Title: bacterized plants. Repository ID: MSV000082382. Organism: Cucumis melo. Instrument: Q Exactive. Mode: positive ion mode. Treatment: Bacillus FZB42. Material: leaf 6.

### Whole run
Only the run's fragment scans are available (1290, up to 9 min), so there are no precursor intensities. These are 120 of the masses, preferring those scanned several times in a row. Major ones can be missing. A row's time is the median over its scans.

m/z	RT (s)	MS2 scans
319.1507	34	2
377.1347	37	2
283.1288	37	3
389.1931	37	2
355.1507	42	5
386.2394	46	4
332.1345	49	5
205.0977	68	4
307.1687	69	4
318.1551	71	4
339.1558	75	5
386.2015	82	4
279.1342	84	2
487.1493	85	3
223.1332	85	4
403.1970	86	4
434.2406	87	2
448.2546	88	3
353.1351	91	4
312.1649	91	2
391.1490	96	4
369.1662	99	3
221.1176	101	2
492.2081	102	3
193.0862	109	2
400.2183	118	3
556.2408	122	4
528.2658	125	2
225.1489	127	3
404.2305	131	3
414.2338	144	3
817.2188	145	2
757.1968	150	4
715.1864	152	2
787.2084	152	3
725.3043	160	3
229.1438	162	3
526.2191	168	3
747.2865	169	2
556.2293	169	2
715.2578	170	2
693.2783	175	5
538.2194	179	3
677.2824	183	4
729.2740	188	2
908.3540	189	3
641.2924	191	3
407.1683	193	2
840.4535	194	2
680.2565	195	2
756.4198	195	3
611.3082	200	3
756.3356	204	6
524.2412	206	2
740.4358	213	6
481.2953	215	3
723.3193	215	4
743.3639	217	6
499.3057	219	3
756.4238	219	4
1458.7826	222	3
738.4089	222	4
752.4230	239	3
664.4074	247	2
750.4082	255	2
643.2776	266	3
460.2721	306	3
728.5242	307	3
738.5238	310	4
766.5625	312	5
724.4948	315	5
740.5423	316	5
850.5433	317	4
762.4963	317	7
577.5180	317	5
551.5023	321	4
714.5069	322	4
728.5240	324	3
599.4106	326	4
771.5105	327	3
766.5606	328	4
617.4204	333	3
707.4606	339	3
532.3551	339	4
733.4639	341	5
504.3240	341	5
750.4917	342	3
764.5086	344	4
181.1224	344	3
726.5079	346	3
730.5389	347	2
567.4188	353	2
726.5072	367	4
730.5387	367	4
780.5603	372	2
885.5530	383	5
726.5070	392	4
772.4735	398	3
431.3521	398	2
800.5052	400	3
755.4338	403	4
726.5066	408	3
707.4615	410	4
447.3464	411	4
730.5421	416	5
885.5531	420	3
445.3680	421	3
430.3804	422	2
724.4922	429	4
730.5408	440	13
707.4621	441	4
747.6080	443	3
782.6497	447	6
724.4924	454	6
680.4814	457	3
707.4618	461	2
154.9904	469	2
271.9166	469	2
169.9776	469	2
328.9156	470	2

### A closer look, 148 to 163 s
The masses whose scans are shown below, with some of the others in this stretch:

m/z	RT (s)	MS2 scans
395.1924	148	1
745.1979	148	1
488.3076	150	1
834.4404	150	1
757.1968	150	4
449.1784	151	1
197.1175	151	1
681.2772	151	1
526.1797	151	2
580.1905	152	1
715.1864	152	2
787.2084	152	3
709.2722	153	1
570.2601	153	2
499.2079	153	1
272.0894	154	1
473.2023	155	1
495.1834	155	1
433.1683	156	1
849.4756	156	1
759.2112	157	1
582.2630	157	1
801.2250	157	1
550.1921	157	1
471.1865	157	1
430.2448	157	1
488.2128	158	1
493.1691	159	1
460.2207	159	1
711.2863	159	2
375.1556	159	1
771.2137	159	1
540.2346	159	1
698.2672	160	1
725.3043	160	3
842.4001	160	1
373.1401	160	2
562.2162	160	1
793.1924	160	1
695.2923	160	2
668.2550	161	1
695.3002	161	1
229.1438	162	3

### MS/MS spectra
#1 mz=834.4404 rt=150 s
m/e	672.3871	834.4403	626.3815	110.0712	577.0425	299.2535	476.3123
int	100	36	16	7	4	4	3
Neutral losses: C6H10O5 to 672.3871. By mass alone: 110.0712 C5H8N3+. No formula scored well. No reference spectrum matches.

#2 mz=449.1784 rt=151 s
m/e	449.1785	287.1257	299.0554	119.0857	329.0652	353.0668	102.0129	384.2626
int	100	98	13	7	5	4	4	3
Likely formula C21H30O9 ([M+Na]+, ion C21H30NaO9+). Confidence 0.78.
Assigned peaks: m/z 119.0857 C9H11+; m/z 287.1257 C15H20NaO4+; m/z 449.1785 C21H30NaO9+ (precursor)

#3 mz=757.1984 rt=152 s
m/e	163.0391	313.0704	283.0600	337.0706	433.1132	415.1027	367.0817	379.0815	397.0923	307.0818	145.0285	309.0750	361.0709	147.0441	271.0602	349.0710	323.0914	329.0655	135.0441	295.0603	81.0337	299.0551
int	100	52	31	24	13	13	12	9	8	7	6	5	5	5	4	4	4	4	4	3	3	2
Tentatively O=C(C=Cc1ccc(O)c(O)c1)OCC1OC(OC2C(c3c(O)cc4oc(-c5ccc(O)cc5)cc(=O)c4c3O)OC(CO)C(O)C2O)C(O)C(O)C1O or a related isomer (C36H36O18, [M+H]+). Confidence 0.53. Class: Flavonoids.
Candidates for C36H36O18 [M+H]+, with the chance of each: O=C(C=Cc1ccc(O)c(O)c1)OCC1OC(OC2C(c3c(O)cc4oc(-c5ccc(O)cc5)cc(=O)c4c3O)OC(CO)C(O)C2O)C(O)C(O)C1O: 23%; Isovitexin 7-O-(6'''-caffeoyl)-glucopyranoside, O=C(C=Cc1ccc(O)c(O)c1)OCC1OC(Oc2cc3oc(-c4ccc(O)cc4)cc(=O)c3c(O)c2C2OC(CO)C(O)C(O)C2O)C(O)C(O)C1O: 8%; not listed: 69%
Assigned peaks: m/z 145.0285 C9H5O2+; m/z 147.0441 C9H7O2+; m/z 163.0391 C9H7O3+; m/z 271.0602 C15H11O5+; m/z 283.0600 C16H11O5+; m/z 307.0818 C15H15O7+; m/z 309.0750 C18H13O5+; m/z 313.0704 C17H13O6+; m/z 323.0914 C19H15O5+; m/z 337.0706 C19H13O6+; m/z 349.0710 C20H13O6+; m/z 361.0709 C21H13O6+; m/z 367.0817 C20H15O7+; m/z 379.0815 C21H15O7+; m/z 397.0923 C21H17O8+; m/z 415.1027 C21H19O9+; m/z 433.1132 C21H21O10+

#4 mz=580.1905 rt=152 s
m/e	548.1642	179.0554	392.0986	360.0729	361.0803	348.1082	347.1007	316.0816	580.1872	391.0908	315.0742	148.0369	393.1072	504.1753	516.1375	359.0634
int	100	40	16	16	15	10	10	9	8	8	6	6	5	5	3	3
Neutral losses: CH4O to 548.1642. Formula candidates: C27H31N3NaO10+ 0.35. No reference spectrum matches.

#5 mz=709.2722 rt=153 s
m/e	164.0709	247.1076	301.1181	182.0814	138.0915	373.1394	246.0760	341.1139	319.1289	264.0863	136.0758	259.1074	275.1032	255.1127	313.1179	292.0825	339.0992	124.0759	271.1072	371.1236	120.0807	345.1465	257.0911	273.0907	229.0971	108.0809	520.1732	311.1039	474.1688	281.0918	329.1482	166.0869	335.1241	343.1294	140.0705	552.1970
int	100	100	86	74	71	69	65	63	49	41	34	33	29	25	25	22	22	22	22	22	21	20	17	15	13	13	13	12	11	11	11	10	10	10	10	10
Tentative composition C35H41N4O12+. Confidence 0.56.
Assigned peaks: m/z 108.0809 C7H10N+; m/z 120.0807 C8H10N+; m/z 124.0759 C7H10NO+; m/z 136.0758 C8H10NO+; m/z 138.0915 C8H12NO+; m/z 140.0705 C7H10NO2+; m/z 164.0709 C9H10NO2+; m/z 166.0869 C9H12NO2+; m/z 182.0814 C9H12NO3+; m/z 229.0971 C13H13N2O2+; m/z 246.0760 C13H12NO4+; m/z 247.1076 C13H15N2O3+; m/z 255.1127 C15H15N2O2+; m/z 259.1074 C14H15N2O3+; m/z 264.0863 C13H14NO5+; m/z 271.1072 C15H15N2O3+; m/z 273.0907 C19H13O2+; m/z 275.1032 C14H15N2O4+; m/z 281.0918 C16H13N2O3+; m/z 292.0825 C14H14NO6+; m/z 301.1181 C16H17N2O4+; m/z 311.1039 C17H15N2O4+; m/z 313.1179 C17H17N2O4+; m/z 319.1289 C16H19N2O5+; m/z 329.1482 C15H23NO7+•; m/z 335.1241 C16H19N2O6+; m/z 341.1139 C18H17N2O5+; m/z 343.1294 C18H19N2O5+; m/z 345.1465 C21H19N3O2+•; m/z 371.1236 C19H19N2O6+; m/z 373.1394 C19H21N2O6+; m/z 474.1688 C28H26O7+•; m/z 552.1970 C28H30N3O9+

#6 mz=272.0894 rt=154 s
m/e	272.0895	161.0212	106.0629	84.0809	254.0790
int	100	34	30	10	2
Likely formula C13H15NO4 ([M+Na]+, ion C13H15NNaO4+). Confidence 0.78.
Candidates for C13H15NO4 [M+Na]+, with the chance of each: 1-(3-hydroxybenzoyl)piperidine-2-carboxylic acid, O=C(O)C1CCCCN1C(=O)c1cccc(O)c1: 17%; not listed: 83%
Assigned peaks: m/z 84.0809 C5H10N+; m/z 106.0629 C5H9NNa+; m/z 161.0212 C7H6NaO3+; m/z 254.0790 C13H13NNaO3+; m/z 272.0895 C13H15NNaO4+ (precursor)

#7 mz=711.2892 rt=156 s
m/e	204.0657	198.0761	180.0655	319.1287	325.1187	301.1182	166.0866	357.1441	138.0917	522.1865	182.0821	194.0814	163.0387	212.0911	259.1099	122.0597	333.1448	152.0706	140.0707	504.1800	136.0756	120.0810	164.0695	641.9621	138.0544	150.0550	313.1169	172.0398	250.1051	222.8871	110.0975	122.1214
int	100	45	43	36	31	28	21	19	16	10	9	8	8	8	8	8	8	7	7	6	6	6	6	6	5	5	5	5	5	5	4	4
Tentative composition C35H43N4O12+. Another ion of the same compound would help confirm this. Confidence 0.57.
Assigned peaks: m/z 110.0975 C7H12N+; m/z 120.0810 C8H10N+; m/z 122.0597 C7H8NO+; m/z 136.0756 C8H10NO+; m/z 138.0544 C7H8NO2+; m/z 138.0917 C8H12NO+; m/z 140.0707 C7H10NO2+; m/z 150.0550 C8H8NO2+; m/z 152.0706 C8H10NO2+; m/z 163.0387 C9H7O3+; m/z 166.0866 C9H12NO2+; m/z 172.0398 C10H6NO2+; m/z 180.0655 C9H10NO3+; m/z 182.0821 C9H12NO3+; m/z 194.0814 C10H12NO3+; m/z 198.0761 C9H12NO4+; m/z 204.0657 C11H10NO3+; m/z 212.0911 C10H14NO4+; m/z 301.1182 C16H17N2O4+; m/z 319.1287 C16H19N2O5+; m/z 325.1187 C18H17N2O4+; m/z 333.1448 C17H21N2O5+; m/z 357.1441 C19H21N2O5+; m/z 504.1800 C32H26NO5+; m/z 522.1865 C27H28N3O8+

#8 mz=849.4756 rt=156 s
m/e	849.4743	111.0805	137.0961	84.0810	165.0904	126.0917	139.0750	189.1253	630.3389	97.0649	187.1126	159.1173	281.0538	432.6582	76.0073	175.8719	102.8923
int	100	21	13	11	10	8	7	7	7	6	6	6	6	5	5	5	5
By mass alone: 159.1173 C12H15+, 137.0961 C9H13O+, 126.0917 C7H12NO+, 111.0805 C7H11O+, 97.0649 C6H9O+, 84.0810 C5H10N+. Commonly read as 84.0810 (lysine or pipecolate immonium), though other structures fit. No formula scored well. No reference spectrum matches.

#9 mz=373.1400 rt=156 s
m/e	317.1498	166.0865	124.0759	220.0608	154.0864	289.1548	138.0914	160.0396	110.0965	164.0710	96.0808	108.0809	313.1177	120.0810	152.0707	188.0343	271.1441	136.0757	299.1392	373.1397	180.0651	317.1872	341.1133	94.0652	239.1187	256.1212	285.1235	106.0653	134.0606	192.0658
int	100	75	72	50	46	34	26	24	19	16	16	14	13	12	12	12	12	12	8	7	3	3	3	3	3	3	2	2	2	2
Likely metal adduct ion. Confidence 0.62.

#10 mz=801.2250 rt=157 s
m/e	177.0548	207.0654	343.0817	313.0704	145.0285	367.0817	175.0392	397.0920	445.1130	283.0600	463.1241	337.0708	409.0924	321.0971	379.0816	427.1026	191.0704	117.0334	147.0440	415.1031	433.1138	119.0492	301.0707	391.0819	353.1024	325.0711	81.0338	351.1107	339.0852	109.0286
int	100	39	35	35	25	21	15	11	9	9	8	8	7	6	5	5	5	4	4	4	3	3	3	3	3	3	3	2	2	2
Tentatively 6'''-O-Sinapoylsaponarin, COc1cc(C=CC(=O)OCC2OC(Oc3cc4oc(-c5ccc(O)cc5)cc(=O)c4c(O)c3C3OC(CO)C(O)C(O)C3O)C(O)C(O)C2O)cc(OC)c1O or a related isomer (C38H40O19, [M+H]+). Confidence 0.52.
Candidates for C38H40O19 [M+H]+, with the chance of each: 6'''-O-Sinapoylsaponarin, COc1cc(C=CC(=O)OCC2OC(Oc3cc4oc(-c5ccc(O)cc5)cc(=O)c4c(O)c3C3OC(CO)C(O)C(O)C3O)C(O)C(O)C2O)cc(OC)c1O: 14%; 2''-O-(6-sinapoylglucosyl)isovitexin, COc1cc(C=CC(=O)OCC2OC(OC3C(c4c(O)cc5oc(-c6ccc(O)cc6)cc(=O)c5c4O)OC(CO)C(O)C3O)C(O)C(O)C2O)cc(OC)c1O: 9%; not listed: 77%
Assigned peaks: m/z 117.0334 C8H5O+; m/z 145.0285 C9H5O2+; m/z 175.0392 C10H7O3+; m/z 177.0548 C10H9O3+; m/z 191.0704 C11H11O3+; m/z 207.0654 C11H11O4+; m/z 283.0600 C16H11O5+; m/z 313.0704 C17H13O6+; m/z 321.0971 C16H17O7+; m/z 337.0708 C19H13O6+; m/z 343.0817 C18H15O7+; m/z 367.0817 C20H15O7+; m/z 379.0816 C21H15O7+; m/z 397.0920 C21H17O8+; m/z 409.0924 C22H17O8+; m/z 427.1026 C22H19O9+; m/z 445.1130 C22H21O10+; m/z 463.1241 C22H23O11+

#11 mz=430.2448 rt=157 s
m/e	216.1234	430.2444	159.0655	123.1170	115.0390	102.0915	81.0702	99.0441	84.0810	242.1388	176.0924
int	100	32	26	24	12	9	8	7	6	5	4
[M+H]+ of C21H35NO8, probably COC(=O)CCC(=O)OCCN1C(C)(C)CC(OC(=O)CCC(=O)OC)CC1(C)C. Confidence 0.78.
Candidates for C21H35NO8 [M+H]+, with the chance of each: COC(=O)CCC(=O)OCCN1C(C)(C)CC(OC(=O)CCC(=O)OC)CC1(C)C: 78%; not listed: 22%
Assigned peaks: m/z 81.0702 C6H9+; m/z 84.0810 C5H10N+ tetrahydropyridinium (piperidine type); m/z 99.0441 C5H7O2+; m/z 102.0915 C5H12NO+; m/z 115.0390 C5H7O3+; m/z 123.1170 C9H15+; m/z 159.0655 C7H11O4+; m/z 176.0924 C7H14NO4+; m/z 216.1234 C10H18NO4+; m/z 242.1388 C12H20NO4+; m/z 430.2444 C21H36NO8+ (precursor)

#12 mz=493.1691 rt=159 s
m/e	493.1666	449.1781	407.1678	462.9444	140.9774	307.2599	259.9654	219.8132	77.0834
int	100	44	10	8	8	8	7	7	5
Tentative composition C22H30NaO11+. Confidence 0.51.
Assigned peaks: m/z 407.1678 C19H28NaO8+; m/z 449.1781 C21H30NaO9+; m/z 493.1666 C22H30NaO11+ (precursor)

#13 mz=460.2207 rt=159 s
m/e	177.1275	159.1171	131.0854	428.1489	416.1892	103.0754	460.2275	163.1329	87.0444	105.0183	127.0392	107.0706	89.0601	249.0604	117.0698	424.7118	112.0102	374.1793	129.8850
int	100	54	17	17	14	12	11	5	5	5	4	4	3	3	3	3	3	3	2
By mass alone: 163.1329 C8H19O3+, 159.1171 C12H15+, 131.0854 C10H11+, 103.0754 C5H11O2+. No formula scored well. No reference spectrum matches.

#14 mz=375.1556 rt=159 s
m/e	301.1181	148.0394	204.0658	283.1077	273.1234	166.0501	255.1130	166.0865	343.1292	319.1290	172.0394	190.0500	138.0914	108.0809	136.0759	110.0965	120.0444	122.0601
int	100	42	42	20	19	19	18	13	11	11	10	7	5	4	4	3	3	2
Likely formula C19H22N2O6 ([M+H]+, ion C19H23N2O6+). Confidence 0.86.
Assigned peaks: m/z 108.0809 C7H10N+; m/z 138.0914 C8H12NO+; m/z 148.0394 C8H6NO2+; m/z 166.0501 C8H8NO3+; m/z 166.0865 C9H12NO2+; m/z 172.0394 C10H6NO2+; m/z 190.0500 C10H8NO3+; m/z 204.0658 C11H10NO3+; m/z 255.1130 C15H15N2O2+; m/z 273.1234 C15H17N2O3+; m/z 283.1077 C16H15N2O3+; m/z 301.1181 C16H17N2O4+; m/z 319.1290 C16H19N2O5+; m/z 343.1292 C18H19N2O5+

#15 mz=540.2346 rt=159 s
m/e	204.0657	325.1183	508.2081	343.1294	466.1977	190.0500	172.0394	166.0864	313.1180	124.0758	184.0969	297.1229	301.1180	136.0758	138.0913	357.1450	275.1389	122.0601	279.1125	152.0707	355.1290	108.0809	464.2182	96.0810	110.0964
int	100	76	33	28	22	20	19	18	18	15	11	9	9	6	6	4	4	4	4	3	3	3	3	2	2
Tentative composition C28H34N3O8+. Confidence 0.66.
Assigned peaks: m/z 124.0758 C7H10NO+; m/z 136.0758 C8H10NO+; m/z 138.0913 C8H12NO+; m/z 166.0864 C9H12NO2+; m/z 172.0394 C10H6NO2+; m/z 184.0969 C9H14NO3+; m/z 190.0500 C10H8NO3+; m/z 204.0657 C11H10NO3+; m/z 275.1389 C15H19N2O3+; m/z 297.1229 C17H17N2O3+; m/z 301.1180 C16H17N2O4+; m/z 313.1180 C17H17N2O4+; m/z 325.1183 C18H17N2O4+; m/z 343.1294 C18H19N2O5+; m/z 357.1450 C19H21N2O5+; m/z 466.1977 C25H28N3O6+; m/z 508.2081 C27H30N3O7+

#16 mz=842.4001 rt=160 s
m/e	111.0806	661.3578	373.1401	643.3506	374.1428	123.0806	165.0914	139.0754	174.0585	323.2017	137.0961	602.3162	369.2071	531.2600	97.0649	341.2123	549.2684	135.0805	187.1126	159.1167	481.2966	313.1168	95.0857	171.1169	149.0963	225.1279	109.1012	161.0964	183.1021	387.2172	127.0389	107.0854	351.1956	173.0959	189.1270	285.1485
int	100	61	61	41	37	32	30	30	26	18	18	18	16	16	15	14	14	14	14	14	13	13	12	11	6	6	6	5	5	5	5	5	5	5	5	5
By mass alone: 171.1169 C13H15+, 165.0914 C10H13O2+, 159.1167 C12H15+, 149.0963 C10H13O+, 137.0961 C9H13O+, 135.0805 C9H11O+, 123.0806 C8H11O+, 111.0806 C7H11O+, 109.1012 C8H13+, 97.0649 C6H9O+, 95.0857 C7H11+. No formula scored well. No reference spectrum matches.

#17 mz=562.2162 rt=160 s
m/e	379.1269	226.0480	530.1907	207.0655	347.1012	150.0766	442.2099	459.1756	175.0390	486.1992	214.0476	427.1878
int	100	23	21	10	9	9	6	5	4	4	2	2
Tentative composition C28H33N3NaO8+. Another ion of the same compound would help confirm this. Confidence 0.55.
Assigned peaks: m/z 150.0766 C5H12NO4+; m/z 175.0390 C10H7O3+; m/z 207.0655 C11H11O4+; m/z 226.0480 C11H9NNaO3+; m/z 347.1012 C18H16N2NaO4+; m/z 379.1269 C19H20N2NaO5+; m/z 442.2099 C25H29N3NaO3+; m/z 486.1992 C26H29N3NaO5+; m/z 530.1907 C27H29N3NaO7+

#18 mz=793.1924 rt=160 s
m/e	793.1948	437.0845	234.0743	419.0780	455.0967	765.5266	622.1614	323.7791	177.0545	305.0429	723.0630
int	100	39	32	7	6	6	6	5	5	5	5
Likely formula C37H38O18 ([M+Na]+, ion C37H38NaO18+). This scan alone may not settle the call. Confidence 0.76.
Candidates for C37H38O18 [M+Na]+, with the chance of each: 2''-O-(6-feruloylglucosyl)isovitexin, COc1cc(C=CC(=O)OCC2OC(OC3C(c4c(O)cc5oc(-c6ccc(O)cc6)cc(=O)c5c4O)OC(CO)C(O)C3O)C(O)C(O)C2O)ccc1O: 20%; 6'''-Feruloylsaponarin, COc1cc(C=CC(=O)OCC2OC(Oc3cc4oc(-c5ccc(O)cc5)cc(=O)c4c(O)c3C3OC(CO)C(O)C(O)C3O)C(O)C(O)C2O)ccc1O: 8%; not listed: 72%
Assigned peaks: m/z 177.0545 C10H9O3+; m/z 305.0429 C16H10NaO5+; m/z 419.0780 C23H15O8+; m/z 437.0845 C21H18NaO9+; m/z 793.1948 C37H38NaO18+ (precursor)

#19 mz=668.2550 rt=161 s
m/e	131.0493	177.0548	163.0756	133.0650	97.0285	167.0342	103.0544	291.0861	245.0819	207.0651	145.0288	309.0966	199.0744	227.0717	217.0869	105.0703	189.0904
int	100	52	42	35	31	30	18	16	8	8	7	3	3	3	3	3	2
Tentative composition C31H42NO15+. Confidence 0.51.
Assigned peaks: m/z 97.0285 C5H5O2+; m/z 103.0544 C8H7+; m/z 131.0493 C9H7O+; m/z 133.0650 C9H9O+; m/z 145.0288 C9H5O2+; m/z 163.0756 C10H11O2+; m/z 167.0342 C8H7O4+; m/z 177.0548 C10H9O3+; m/z 207.0651 C11H11O4+; m/z 245.0819 C14H13O4+; m/z 291.0861 C15H15O6+

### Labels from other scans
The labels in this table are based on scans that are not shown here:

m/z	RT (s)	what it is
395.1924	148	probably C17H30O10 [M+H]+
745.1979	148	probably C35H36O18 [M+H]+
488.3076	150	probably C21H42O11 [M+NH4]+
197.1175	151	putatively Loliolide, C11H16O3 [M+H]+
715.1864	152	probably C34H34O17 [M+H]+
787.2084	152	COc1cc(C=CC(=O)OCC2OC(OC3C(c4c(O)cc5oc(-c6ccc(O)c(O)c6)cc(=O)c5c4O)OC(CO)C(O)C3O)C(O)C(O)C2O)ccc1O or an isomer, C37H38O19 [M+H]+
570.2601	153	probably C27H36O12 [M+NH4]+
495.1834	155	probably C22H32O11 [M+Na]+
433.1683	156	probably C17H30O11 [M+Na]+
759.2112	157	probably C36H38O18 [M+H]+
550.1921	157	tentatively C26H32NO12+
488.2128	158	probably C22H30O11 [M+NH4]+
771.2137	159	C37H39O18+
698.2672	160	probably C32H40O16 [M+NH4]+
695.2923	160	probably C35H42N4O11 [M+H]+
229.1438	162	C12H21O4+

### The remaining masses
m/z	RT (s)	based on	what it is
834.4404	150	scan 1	unknown
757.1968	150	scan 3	tentatively O=C(C=Cc1ccc(O)c(O)c1)OCC1OC(OC2C(c3c(O)cc4oc(-c5ccc(O)cc5)cc(=O)c4c3O)OC(CO)C(O)C2O)C(O)C(O)C1O or an isomer, C36H36O18 [M+H]+
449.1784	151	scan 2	probably C21H30O9 [M+Na]+
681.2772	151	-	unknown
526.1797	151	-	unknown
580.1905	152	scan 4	unknown
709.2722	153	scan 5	tentatively C35H41N4O12+
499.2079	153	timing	probably [2M+H]+ of the molecule that gives 272.0894 (C13H15NO4)
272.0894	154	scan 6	probably C13H15NO4 [M+Na]+
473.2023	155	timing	probably [M+H]+ of the molecule that gives 495.1834 (C22H32O11)
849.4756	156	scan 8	unknown
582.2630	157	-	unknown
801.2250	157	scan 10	tentatively 6'''-O-Sinapoylsaponarin or an isomer, C38H40O19 [M+H]+
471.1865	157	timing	probably [M+H]+ of the molecule that gives 488.2128 (C22H30O11)
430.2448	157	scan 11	likely COC(=O)CCC(=O)OCCN1C(C)(C)CC(OC(=O)CCC(=O)OC)CC1(C)C, C21H35NO8 [M+H]+, usually a lab contaminant
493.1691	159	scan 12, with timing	probably [M+Na]+ of the molecule that gives 488.2128 (C22H30O11)
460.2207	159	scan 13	unknown
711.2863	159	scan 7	tentatively C35H43N4O12+
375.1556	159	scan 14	probably C19H22N2O6 [M+H]+
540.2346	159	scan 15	tentatively C28H34N3O8+
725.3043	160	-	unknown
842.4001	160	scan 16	unknown
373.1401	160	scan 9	probably a metal adduct ion
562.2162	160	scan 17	tentatively C28H33N3NaO8+
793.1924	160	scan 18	probably C37H38O18 [M+Na]+
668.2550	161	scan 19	tentatively C31H42NO15+
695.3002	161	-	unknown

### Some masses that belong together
- At 154 s, 2 masses probably come from one molecule, C13H15NO4: 272.0894 [M+Na]+ and 499.2079 [2M+H]+.
- At 155 s, 2 masses probably come from one molecule, C22H32O11: 495.1834 [M+Na]+ and 473.2023 [M+H]+.
- At 158 s, 3 masses probably come from one molecule, C22H30O11: 488.2128 [M+NH4]+, 471.1865 [M+H]+ and 493.1691 [M+Na]+.